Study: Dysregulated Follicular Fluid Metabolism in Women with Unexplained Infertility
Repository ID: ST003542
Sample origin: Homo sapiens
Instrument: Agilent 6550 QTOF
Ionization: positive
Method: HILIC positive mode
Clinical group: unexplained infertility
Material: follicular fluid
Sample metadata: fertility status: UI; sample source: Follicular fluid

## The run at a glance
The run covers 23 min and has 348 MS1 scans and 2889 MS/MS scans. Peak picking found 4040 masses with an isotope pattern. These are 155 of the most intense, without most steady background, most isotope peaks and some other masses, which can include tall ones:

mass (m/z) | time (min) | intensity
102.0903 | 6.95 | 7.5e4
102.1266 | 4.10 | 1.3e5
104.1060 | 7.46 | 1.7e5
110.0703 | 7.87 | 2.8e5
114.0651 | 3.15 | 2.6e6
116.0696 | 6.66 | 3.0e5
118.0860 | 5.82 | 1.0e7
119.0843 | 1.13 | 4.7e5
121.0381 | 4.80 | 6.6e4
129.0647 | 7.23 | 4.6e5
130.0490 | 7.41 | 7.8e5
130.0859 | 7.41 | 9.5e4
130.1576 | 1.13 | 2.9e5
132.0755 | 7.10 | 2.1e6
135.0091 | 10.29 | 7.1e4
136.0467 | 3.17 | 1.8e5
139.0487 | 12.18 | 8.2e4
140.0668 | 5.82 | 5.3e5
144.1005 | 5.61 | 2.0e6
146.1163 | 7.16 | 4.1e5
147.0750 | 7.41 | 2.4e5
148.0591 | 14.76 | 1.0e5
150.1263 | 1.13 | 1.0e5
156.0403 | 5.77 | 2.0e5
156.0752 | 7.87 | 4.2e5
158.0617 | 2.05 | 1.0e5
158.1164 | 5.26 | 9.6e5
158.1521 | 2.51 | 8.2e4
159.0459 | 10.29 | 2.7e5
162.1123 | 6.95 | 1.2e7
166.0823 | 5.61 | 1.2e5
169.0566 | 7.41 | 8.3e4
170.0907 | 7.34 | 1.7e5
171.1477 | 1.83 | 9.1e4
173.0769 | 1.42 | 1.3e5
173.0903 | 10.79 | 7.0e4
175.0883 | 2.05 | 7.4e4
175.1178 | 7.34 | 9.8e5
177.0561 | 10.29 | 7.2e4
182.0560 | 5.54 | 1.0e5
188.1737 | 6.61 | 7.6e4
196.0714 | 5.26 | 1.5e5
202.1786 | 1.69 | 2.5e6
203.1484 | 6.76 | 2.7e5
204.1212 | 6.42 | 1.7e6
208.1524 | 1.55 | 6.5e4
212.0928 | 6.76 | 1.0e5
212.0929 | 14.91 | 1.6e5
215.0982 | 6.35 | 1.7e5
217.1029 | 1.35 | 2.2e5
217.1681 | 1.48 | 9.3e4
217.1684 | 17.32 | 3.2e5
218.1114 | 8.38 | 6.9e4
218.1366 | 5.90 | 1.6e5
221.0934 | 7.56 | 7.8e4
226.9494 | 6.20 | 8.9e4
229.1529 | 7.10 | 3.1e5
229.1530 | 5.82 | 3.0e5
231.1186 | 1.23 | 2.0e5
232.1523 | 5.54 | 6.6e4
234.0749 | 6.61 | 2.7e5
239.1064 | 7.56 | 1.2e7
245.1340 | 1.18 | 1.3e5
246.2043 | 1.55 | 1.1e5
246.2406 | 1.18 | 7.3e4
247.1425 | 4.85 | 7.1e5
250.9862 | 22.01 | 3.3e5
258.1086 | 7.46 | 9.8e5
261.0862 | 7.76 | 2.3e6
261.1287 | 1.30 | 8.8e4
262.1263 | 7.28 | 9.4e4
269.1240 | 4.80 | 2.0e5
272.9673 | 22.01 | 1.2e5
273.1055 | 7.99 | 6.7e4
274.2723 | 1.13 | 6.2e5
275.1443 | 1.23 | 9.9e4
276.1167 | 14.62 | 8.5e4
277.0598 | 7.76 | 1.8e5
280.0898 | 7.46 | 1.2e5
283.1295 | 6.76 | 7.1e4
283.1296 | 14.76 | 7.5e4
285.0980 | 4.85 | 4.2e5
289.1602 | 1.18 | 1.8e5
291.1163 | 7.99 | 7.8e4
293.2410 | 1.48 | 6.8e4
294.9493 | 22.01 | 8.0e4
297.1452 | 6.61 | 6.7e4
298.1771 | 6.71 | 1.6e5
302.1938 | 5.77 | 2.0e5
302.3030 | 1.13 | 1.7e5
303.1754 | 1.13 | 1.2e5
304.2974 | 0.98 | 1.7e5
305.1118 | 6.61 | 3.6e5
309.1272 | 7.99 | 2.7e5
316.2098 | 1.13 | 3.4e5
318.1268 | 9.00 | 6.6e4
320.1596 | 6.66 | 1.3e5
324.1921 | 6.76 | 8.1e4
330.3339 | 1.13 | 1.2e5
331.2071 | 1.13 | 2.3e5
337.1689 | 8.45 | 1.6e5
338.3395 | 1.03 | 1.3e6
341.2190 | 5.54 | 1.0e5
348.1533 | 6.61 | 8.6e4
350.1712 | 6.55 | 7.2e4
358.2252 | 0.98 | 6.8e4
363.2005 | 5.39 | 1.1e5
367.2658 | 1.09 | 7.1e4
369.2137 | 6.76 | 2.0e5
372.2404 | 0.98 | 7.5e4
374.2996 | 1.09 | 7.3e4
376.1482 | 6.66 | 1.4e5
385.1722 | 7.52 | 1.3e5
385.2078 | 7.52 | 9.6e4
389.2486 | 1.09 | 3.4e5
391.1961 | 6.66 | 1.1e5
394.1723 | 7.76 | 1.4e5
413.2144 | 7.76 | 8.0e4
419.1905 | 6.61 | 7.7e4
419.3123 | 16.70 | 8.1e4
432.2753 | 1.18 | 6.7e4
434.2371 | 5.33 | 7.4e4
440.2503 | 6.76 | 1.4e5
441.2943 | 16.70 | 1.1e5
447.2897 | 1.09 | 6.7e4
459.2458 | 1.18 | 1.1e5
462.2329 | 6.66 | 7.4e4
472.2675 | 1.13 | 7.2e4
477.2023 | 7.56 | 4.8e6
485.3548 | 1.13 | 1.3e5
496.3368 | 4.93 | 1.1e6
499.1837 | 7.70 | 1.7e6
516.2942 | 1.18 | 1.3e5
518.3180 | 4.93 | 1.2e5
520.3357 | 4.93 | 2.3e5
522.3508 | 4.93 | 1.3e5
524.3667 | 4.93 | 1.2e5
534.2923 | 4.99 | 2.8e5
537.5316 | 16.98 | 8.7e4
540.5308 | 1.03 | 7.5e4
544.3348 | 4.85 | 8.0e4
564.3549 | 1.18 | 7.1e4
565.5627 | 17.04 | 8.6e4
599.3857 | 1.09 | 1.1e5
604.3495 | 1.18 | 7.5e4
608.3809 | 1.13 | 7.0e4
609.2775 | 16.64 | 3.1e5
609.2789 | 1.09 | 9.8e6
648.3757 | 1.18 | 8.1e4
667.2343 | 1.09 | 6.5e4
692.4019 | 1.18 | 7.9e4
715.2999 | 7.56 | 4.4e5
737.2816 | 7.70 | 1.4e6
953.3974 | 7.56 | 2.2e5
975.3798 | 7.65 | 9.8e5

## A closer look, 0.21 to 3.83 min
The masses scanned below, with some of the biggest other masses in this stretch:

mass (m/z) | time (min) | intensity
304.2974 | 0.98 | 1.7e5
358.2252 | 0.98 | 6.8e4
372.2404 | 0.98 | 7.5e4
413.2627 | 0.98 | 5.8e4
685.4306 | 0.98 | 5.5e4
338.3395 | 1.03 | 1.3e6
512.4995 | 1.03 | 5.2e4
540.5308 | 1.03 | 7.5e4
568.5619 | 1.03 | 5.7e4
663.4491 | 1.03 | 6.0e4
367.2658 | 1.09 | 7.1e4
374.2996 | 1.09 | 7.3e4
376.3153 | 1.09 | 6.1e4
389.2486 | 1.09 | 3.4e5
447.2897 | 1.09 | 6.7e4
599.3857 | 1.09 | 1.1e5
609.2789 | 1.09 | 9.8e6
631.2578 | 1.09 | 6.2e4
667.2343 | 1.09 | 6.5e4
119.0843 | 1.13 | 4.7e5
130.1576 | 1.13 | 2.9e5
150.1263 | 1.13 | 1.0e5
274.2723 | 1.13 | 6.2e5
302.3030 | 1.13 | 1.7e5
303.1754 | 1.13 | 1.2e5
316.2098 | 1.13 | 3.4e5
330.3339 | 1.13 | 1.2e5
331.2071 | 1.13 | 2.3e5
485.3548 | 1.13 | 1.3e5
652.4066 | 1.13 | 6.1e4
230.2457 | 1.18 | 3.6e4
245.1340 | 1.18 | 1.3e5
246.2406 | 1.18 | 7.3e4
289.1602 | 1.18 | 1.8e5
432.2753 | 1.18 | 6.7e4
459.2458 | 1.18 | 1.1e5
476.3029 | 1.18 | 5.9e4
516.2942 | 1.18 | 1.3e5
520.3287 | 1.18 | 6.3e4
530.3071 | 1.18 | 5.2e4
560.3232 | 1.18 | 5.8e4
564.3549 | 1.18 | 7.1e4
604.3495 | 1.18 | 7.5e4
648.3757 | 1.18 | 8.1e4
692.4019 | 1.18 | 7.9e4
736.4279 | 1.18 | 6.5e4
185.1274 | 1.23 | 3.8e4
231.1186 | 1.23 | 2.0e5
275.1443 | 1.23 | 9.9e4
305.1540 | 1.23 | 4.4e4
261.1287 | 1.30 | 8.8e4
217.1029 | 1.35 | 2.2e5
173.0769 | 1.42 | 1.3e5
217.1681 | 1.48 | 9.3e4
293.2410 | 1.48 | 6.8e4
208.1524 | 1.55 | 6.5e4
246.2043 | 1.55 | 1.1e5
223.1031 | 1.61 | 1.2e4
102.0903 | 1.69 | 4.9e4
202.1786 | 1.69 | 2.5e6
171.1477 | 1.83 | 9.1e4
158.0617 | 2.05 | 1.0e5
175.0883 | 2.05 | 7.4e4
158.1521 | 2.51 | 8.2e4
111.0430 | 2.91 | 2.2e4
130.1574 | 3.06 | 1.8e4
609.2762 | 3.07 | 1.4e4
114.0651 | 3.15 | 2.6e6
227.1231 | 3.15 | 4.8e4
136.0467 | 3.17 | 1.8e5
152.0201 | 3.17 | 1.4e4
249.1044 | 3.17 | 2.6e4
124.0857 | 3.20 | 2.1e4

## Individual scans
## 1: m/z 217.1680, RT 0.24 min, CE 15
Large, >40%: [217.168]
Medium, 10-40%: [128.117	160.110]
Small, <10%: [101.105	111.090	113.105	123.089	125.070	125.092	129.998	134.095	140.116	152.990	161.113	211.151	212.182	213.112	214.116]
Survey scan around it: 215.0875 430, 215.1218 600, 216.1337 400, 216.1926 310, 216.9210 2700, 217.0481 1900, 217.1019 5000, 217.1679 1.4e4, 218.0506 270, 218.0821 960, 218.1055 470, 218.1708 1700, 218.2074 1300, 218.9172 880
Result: By mass alone: 160.110 C11H14N+, 134.095 C9H12N+.

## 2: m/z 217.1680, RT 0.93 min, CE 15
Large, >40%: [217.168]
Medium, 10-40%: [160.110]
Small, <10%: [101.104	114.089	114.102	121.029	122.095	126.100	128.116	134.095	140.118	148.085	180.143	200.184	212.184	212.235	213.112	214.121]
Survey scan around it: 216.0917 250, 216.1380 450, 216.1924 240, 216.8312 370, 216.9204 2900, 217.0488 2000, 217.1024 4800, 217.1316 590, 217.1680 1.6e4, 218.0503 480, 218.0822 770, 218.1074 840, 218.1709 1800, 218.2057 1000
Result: Ion formula probably C14H21N2+. This ion alone may not settle the call.

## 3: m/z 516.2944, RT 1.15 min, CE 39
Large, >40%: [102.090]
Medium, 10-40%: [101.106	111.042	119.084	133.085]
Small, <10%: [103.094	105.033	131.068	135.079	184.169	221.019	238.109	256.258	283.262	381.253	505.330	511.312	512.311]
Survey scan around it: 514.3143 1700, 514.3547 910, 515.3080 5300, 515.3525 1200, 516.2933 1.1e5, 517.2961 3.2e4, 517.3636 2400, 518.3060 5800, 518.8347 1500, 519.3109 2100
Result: By mass alone: 119.084 C9H11+, 101.106 C5H13N2+.

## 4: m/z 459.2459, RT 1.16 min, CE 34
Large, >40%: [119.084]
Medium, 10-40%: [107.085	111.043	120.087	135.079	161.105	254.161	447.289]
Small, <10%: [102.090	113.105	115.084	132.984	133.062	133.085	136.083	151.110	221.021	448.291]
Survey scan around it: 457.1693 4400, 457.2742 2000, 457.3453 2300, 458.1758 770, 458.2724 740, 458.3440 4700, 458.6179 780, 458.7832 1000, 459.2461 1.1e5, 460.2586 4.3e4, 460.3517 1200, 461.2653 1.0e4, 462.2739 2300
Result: By mass alone: 119.084 C9H11+, 107.085 C8H11+.

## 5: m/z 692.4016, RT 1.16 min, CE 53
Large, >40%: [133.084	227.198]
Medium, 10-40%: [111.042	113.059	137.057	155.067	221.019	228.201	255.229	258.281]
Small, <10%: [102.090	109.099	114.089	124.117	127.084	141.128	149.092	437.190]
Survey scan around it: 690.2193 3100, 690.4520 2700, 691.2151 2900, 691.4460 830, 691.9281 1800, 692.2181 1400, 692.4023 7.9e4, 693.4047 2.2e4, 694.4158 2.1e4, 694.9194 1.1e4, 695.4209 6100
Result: By mass alone: 113.059 C6H9O2+, 109.099 C8H13+.

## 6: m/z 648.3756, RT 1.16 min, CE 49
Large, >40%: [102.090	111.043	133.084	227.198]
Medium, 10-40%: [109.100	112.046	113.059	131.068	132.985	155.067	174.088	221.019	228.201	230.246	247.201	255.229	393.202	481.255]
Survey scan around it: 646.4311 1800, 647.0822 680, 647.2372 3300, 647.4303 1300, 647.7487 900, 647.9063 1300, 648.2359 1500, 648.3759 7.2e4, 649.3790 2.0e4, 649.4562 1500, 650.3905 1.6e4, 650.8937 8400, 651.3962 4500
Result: By mass alone: 113.059 C6H9O2+, 109.100 C8H13+.

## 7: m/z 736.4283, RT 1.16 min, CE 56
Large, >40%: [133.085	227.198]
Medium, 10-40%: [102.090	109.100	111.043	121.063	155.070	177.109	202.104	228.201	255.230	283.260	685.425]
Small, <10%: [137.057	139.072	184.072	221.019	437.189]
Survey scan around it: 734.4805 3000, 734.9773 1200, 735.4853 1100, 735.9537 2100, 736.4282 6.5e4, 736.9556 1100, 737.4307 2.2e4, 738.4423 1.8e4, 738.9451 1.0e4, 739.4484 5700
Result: By mass alone: 155.070 C8H11O3+, 109.100 C8H13+.

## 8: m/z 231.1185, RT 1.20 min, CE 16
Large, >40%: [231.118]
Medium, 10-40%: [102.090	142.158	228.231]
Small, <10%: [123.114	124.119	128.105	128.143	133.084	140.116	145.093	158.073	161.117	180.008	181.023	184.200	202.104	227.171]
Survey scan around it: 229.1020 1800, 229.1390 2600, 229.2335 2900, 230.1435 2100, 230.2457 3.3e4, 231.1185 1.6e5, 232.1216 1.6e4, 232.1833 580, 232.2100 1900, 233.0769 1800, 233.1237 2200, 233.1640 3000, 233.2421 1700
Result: No confident match or formula.

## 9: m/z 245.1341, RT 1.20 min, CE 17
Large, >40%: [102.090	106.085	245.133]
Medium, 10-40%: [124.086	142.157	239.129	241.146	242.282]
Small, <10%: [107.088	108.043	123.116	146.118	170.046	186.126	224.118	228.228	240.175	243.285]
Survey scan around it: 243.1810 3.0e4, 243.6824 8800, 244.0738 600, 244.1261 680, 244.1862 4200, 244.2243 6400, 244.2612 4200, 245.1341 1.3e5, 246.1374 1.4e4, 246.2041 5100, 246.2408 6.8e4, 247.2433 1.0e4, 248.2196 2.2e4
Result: Ion formula probably C8H17N6O3+. This ion alone may not settle the call.

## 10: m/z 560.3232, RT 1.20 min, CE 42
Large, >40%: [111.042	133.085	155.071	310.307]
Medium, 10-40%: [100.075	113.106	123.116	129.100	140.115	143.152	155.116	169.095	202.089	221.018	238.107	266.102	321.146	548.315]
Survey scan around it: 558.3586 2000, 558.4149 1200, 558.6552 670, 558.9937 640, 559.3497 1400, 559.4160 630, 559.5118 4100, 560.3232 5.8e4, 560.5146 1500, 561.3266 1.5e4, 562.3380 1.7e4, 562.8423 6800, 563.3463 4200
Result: By mass alone: 123.116 C9H15+, 113.106 C6H13N2+, 100.075 C5H10NO+.

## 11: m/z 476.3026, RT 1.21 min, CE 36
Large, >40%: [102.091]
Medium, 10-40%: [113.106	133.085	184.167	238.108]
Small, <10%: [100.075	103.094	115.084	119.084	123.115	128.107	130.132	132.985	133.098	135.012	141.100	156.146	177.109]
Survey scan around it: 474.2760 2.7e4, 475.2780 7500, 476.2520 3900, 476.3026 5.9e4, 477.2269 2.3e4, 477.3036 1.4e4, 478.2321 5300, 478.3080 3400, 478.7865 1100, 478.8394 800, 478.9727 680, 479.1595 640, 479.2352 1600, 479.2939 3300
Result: By mass alone: 130.132 C6H16N3+, 128.107 C7H14NO+, 119.084 C9H11+, 113.106 C6H13N2+.

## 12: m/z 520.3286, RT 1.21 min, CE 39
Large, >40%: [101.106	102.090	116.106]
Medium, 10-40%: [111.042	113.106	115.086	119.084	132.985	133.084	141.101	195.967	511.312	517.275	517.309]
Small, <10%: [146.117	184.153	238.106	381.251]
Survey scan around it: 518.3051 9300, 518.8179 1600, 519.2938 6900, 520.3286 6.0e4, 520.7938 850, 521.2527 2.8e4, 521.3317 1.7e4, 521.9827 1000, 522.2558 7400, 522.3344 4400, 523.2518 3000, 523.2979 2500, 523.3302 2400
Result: Ion formula probably C22H50NO12+. This spectrum alone may not be enough to confirm it.
Peaks:
- 119.084 C9H11+
- 133.084 C6H13O3+
- 238.106 C12H16NO4+

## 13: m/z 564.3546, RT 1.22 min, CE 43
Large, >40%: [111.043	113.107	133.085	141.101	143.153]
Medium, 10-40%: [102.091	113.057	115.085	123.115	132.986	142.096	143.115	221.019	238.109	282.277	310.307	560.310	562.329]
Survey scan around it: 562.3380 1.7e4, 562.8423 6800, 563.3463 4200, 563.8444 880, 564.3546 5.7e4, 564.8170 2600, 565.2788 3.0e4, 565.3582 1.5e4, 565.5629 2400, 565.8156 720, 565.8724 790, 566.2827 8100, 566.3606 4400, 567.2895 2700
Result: By mass alone: 143.153 C8H19N2+, 142.096 C6H12N3O+, 123.115 C9H15+, 115.085 C5H11N2O+, 113.107 C6H13N2+, 102.091 C5H12NO+.

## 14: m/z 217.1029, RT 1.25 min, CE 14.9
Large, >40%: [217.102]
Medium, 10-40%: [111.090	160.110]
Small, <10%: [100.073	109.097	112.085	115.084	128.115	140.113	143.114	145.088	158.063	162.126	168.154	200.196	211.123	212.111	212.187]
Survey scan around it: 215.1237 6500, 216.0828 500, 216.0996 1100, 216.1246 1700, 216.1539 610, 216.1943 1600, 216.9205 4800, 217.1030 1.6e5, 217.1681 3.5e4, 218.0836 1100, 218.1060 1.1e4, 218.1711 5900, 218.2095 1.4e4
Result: By mass alone: 112.085 C5H10N3+, 111.090 C6H11N2+.

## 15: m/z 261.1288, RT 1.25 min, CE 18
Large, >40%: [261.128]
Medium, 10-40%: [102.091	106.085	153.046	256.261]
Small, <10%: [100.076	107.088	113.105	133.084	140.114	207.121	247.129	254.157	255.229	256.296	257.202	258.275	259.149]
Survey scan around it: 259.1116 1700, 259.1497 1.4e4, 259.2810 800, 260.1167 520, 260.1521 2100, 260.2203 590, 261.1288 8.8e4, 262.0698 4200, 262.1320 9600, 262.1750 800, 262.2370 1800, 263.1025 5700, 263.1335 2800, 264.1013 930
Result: By mass alone: 106.085 C4H12NO2+.

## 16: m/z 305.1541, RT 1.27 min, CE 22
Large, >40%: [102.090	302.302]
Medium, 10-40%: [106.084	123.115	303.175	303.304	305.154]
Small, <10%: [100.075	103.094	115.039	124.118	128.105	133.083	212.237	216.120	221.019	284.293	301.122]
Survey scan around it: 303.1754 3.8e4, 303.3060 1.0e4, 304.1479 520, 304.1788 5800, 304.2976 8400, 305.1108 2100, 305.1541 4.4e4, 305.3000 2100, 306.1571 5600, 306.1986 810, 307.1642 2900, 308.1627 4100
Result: By mass alone: 123.115 C9H15+, 106.084 C4H12NO2+.

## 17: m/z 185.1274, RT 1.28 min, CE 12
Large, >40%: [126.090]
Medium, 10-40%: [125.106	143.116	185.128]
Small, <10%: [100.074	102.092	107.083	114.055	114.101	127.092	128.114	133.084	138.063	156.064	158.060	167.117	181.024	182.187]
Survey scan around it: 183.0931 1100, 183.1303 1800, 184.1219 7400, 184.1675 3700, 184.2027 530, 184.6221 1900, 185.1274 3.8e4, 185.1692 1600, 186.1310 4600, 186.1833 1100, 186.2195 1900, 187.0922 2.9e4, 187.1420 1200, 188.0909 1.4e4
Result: Likely formula C9H16N2O2 ([M+H]+, ion C9H17N2O2+). This scan alone may not settle the call.
Ranked candidates for C9H16N2O2 [M+H]+:
- N-[3-(2-oxopyrrolidin-1-yl)propyl]acetamide, CC(=O)NCCCN1CCCC1=O, p=35%
- not listed, p=65%
Peaks:
- 100.074 C5H10NO+ (C4H7NO lost)
- 125.106 C7H13N2+ (C2H4O2 lost)
- 126.090 C7H12NO+ (C2H5NO lost)
- 143.116 C7H15N2O+ (C2H2O lost)
- 185.128 C9H17N2O2+ precursor

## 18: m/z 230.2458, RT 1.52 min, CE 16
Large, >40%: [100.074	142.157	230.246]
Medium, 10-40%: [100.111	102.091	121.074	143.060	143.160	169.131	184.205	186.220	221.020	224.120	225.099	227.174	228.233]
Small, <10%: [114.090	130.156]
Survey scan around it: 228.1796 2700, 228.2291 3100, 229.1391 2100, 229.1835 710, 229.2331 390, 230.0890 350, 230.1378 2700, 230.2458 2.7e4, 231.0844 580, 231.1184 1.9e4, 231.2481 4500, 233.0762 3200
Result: Ion formula probably C14H32NO+.

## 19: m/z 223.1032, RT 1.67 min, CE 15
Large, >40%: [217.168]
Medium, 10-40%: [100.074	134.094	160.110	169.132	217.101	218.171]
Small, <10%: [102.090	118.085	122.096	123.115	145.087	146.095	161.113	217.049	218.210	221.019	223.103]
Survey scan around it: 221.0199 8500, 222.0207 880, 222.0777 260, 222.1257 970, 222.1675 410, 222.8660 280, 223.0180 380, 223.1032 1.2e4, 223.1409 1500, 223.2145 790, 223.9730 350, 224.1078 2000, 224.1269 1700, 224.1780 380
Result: By mass alone: 118.085 C5H12NO2+.

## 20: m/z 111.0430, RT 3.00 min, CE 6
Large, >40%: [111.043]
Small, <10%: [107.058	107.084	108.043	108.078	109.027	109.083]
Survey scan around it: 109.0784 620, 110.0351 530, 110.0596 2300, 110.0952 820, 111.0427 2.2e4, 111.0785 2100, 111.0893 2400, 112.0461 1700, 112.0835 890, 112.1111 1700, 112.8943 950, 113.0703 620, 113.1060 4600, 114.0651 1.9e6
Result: Ion formula probably C6H7O2+. May be an in-source fragment.

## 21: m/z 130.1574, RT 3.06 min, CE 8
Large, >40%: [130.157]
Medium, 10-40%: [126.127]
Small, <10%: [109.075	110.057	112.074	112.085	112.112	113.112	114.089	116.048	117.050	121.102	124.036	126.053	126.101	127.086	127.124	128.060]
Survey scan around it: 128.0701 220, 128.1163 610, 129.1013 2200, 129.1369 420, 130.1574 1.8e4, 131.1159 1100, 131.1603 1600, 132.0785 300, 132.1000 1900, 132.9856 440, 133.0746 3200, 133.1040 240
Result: Unknown.

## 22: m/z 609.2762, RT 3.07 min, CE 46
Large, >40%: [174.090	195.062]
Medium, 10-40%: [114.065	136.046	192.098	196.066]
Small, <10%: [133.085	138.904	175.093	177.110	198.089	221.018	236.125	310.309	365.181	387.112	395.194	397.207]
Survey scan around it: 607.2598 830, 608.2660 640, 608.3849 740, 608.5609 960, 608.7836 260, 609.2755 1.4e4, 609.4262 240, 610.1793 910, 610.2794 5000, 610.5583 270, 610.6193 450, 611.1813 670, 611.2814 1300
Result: Likely Reserpine, COC(=O)C1C2CC3c4[nH]c5cc(OC)ccc5c4CCN3CC2CC(OC(=O)c2cc(OC)c(OC)c(OC)c2)C1OC (C33H40N2O9, [M+H]+).
Ranked candidates for C33H40N2O9 [M+H]+:
- Reserpine, COC(=O)C1C2CC3c4[nH]c5cc(OC)ccc5c4CCN3CC2CC(OC(=O)c2cc(OC)c(OC)c(OC)c2)C1OC, p=74%
- Methoserpidine, COC(=O)C1C2CC3c4[nH]c5ccc(OC)cc5c4CCN3CC2CC(OC(=O)c2cc(OC)c(OC)c(OC)c2)C1OC, p=21%
- not listed, p=5%
Peaks:
- 174.090 C11H12NO+
- 195.062 C10H11O4+ (*C(=O)c1cc(OC)c(OC)c(OC)c1)
- 198.089 C13H12NO+
- 221.018 C9H5N2O5+
- 236.125 C13H18NO3+
- 395.194 C23H27N2O4+
- 397.207 C23H29N2O4+

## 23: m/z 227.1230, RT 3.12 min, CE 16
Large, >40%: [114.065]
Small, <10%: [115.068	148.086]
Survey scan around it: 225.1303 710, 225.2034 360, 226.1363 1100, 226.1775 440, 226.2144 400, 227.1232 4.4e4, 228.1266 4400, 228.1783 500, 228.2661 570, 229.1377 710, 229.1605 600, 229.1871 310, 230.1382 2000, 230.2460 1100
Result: Ion formula probably C8H15N6O2+.
Peaks:
- 114.065 C4H8N3O+

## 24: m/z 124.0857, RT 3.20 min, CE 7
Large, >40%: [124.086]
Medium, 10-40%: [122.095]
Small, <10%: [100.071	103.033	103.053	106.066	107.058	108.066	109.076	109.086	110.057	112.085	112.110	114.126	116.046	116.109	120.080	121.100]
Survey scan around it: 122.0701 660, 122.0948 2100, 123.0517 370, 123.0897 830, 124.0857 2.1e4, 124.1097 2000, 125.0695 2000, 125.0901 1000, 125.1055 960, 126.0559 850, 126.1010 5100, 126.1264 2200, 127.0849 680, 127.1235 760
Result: Ion formula probably C6H10N3+. This spectrum alone may not be enough to confirm it.

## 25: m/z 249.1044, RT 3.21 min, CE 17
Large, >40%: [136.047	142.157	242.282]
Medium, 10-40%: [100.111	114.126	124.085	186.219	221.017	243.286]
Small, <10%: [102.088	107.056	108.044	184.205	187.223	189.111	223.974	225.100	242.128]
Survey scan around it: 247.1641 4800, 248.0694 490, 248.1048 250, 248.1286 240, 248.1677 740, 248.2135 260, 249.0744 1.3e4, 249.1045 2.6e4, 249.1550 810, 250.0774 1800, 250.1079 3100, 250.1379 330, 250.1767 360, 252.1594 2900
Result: Ion formula probably C8H14N6NaO2+. Some main peaks are unassigned, so the spectrum may be mixed.

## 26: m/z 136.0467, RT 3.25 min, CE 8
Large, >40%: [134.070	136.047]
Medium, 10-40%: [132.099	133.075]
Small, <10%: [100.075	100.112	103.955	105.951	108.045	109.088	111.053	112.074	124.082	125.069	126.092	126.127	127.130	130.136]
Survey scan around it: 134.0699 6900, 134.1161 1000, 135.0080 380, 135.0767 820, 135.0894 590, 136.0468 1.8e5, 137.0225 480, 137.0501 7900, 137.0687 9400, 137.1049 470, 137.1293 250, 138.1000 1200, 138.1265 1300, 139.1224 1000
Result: Unknown.

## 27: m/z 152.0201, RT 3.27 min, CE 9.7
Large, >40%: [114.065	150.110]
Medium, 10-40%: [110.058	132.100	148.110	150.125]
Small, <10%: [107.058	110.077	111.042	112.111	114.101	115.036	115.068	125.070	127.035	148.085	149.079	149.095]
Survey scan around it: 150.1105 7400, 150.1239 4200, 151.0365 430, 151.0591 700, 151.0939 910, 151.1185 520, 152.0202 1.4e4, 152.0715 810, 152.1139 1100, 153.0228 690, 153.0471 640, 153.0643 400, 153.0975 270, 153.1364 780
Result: No annotation.

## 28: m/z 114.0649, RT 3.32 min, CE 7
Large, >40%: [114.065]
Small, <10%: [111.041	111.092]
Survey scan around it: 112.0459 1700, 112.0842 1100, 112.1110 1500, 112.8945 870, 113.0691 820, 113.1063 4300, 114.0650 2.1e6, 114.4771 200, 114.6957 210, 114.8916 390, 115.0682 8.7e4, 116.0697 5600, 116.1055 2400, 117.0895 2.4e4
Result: The ion is C4H8N3O+. May be an in-source fragment.

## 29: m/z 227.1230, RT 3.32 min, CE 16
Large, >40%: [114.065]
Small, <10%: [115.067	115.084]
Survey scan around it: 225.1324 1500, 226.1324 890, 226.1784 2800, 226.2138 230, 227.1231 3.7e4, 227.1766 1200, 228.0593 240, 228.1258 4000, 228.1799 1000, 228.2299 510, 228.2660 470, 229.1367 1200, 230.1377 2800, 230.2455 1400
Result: Appears at about the same time as scan 28, and together they fit one molecule, C4H7N3O, as [M+H]+ there and [2M+H]+ here. That would make the ion C8H15N6O2+.
Peaks:
- 114.065 C4H8N3O+

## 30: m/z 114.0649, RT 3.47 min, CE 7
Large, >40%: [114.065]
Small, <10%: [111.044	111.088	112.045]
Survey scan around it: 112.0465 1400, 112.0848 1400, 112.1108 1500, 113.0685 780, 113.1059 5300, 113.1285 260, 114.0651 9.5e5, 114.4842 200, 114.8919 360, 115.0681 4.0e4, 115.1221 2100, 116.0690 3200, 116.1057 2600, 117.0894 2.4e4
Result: Ion formula probably C4H8N3O+.

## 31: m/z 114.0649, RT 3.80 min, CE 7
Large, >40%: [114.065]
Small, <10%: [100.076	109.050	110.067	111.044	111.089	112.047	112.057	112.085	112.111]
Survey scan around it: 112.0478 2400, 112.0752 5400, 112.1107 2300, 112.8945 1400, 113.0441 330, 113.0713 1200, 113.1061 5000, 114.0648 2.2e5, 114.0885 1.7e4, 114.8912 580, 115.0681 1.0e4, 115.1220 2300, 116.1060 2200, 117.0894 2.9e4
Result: No confident match or formula.

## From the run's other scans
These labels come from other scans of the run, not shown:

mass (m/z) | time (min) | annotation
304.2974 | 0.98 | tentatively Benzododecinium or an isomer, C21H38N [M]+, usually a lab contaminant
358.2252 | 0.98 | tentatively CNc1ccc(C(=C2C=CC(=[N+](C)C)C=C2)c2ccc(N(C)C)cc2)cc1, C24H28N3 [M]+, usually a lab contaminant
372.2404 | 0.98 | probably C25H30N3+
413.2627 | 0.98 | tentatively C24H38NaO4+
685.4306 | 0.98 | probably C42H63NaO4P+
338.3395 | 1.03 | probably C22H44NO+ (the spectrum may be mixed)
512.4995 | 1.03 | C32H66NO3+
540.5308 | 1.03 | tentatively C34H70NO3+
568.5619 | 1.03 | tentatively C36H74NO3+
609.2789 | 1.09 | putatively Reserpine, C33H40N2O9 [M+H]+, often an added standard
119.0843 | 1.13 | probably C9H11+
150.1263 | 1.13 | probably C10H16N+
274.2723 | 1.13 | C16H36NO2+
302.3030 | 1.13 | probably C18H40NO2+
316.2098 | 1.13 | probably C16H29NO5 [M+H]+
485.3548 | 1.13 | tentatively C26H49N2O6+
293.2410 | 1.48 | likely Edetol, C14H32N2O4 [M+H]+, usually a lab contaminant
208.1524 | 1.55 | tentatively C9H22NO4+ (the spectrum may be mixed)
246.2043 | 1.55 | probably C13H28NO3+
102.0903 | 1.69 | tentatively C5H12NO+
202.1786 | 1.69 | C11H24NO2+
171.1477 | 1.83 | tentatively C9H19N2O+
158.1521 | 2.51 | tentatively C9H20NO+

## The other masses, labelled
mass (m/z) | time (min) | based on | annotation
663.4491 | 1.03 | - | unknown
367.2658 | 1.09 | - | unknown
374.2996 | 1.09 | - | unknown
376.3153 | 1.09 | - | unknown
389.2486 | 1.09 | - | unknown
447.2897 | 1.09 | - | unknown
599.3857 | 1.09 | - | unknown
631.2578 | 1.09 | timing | probably [M+Na]+ of the molecule that gives 609.2789 (putatively Reserpine), often an added standard
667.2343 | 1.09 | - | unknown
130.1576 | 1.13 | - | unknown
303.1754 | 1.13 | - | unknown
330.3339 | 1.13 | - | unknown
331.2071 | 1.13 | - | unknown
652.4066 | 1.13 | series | likely a PEG-type polymer or detergent, in a series 44.026 Da apart in neutral mass
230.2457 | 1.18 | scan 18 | tentatively C14H32NO+
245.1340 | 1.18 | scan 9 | tentatively C8H17N6O3+
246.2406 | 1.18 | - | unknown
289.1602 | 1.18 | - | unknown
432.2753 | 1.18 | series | likely a PEG-type polymer or detergent, in a series 44.026 Da apart in neutral mass
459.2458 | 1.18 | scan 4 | unknown
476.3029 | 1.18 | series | likely a PEG-type polymer or detergent, in a series 44.026 Da apart in neutral mass
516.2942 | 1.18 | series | likely a PEG-type polymer or detergent, in a series 44.026 Da apart in neutral mass
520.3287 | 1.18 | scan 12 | tentatively C22H50NO12+, in a PEG-type series, so probably a contaminant
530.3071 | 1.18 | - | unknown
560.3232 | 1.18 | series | likely a PEG-type polymer or detergent, in a series 44.026 Da apart in neutral mass
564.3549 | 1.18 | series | likely a PEG-type polymer or detergent, in a series 44.026 Da apart in neutral mass
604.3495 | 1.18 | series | likely a PEG-type polymer or detergent, in a series 44.026 Da apart in neutral mass
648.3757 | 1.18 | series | likely a PEG-type polymer or detergent, in a series 44.026 Da apart in neutral mass
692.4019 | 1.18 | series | likely a PEG-type polymer or detergent, in a series 44.026 Da apart in neutral mass
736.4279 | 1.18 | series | likely a PEG-type polymer or detergent, in a series 44.026 Da apart in neutral mass
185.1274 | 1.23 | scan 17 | probably C9H16N2O2 [M+H]+
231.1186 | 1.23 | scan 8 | unknown
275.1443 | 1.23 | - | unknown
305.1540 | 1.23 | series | likely a PEG-type polymer or detergent, in a series 44.026 Da apart in neutral mass
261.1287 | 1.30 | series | likely a PEG-type polymer or detergent, in a series 44.026 Da apart in neutral mass
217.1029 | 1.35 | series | likely a PEG-type polymer or detergent, in a series 44.026 Da apart in neutral mass
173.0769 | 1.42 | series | likely a PEG-type polymer or detergent, in a series 44.026 Da apart in neutral mass
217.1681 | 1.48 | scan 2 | tentatively C14H21N2+
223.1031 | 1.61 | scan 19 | unknown
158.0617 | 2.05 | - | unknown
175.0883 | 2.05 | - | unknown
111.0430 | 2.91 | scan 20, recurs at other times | tentatively C6H7O2+ (perhaps background, or a peak's tail)
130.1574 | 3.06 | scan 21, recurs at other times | unknown (perhaps background, or a peak's tail)
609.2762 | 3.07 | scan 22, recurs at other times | likely Reserpine, C33H40N2O9 [M+H]+, often an added standard (perhaps background, or a peak's tail)
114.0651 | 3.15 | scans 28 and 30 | probably C4H8N3O+, which with 136.0467, 152.0201, 227.1231 and 249.1044 fits [M+H]+ of C4H7N3O
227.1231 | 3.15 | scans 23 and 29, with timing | probably [2M+H]+ of the molecule that gives 114.0651 (C4H7N3O)
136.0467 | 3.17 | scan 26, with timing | probably [M+Na]+ of the molecule that gives 114.0651 (C4H7N3O)
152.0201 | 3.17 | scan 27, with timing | probably [M+K]+ of the molecule that gives 114.0651 (C4H7N3O)
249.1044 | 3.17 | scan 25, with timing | probably [2M+Na]+ of the molecule that gives 114.0651 (C4H7N3O)
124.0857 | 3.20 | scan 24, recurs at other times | tentatively C6H10N3+ (perhaps background, or a peak's tail)

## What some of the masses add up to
- At 1.09 min, 2 masses probably come from one molecule, putatively Reserpine (C33H40N2O9), often an added standard: 609.2789 [M+H]+ and 631.2578 [M+Na]+.
- At 3.15 min, 5 masses probably come from one molecule, C4H7N3O: 114.0651 [M+H]+, 136.0467 [M+Na]+, 152.0201 [M+K]+, 227.1231 [2M+H]+ and 249.1044 [2M+Na]+.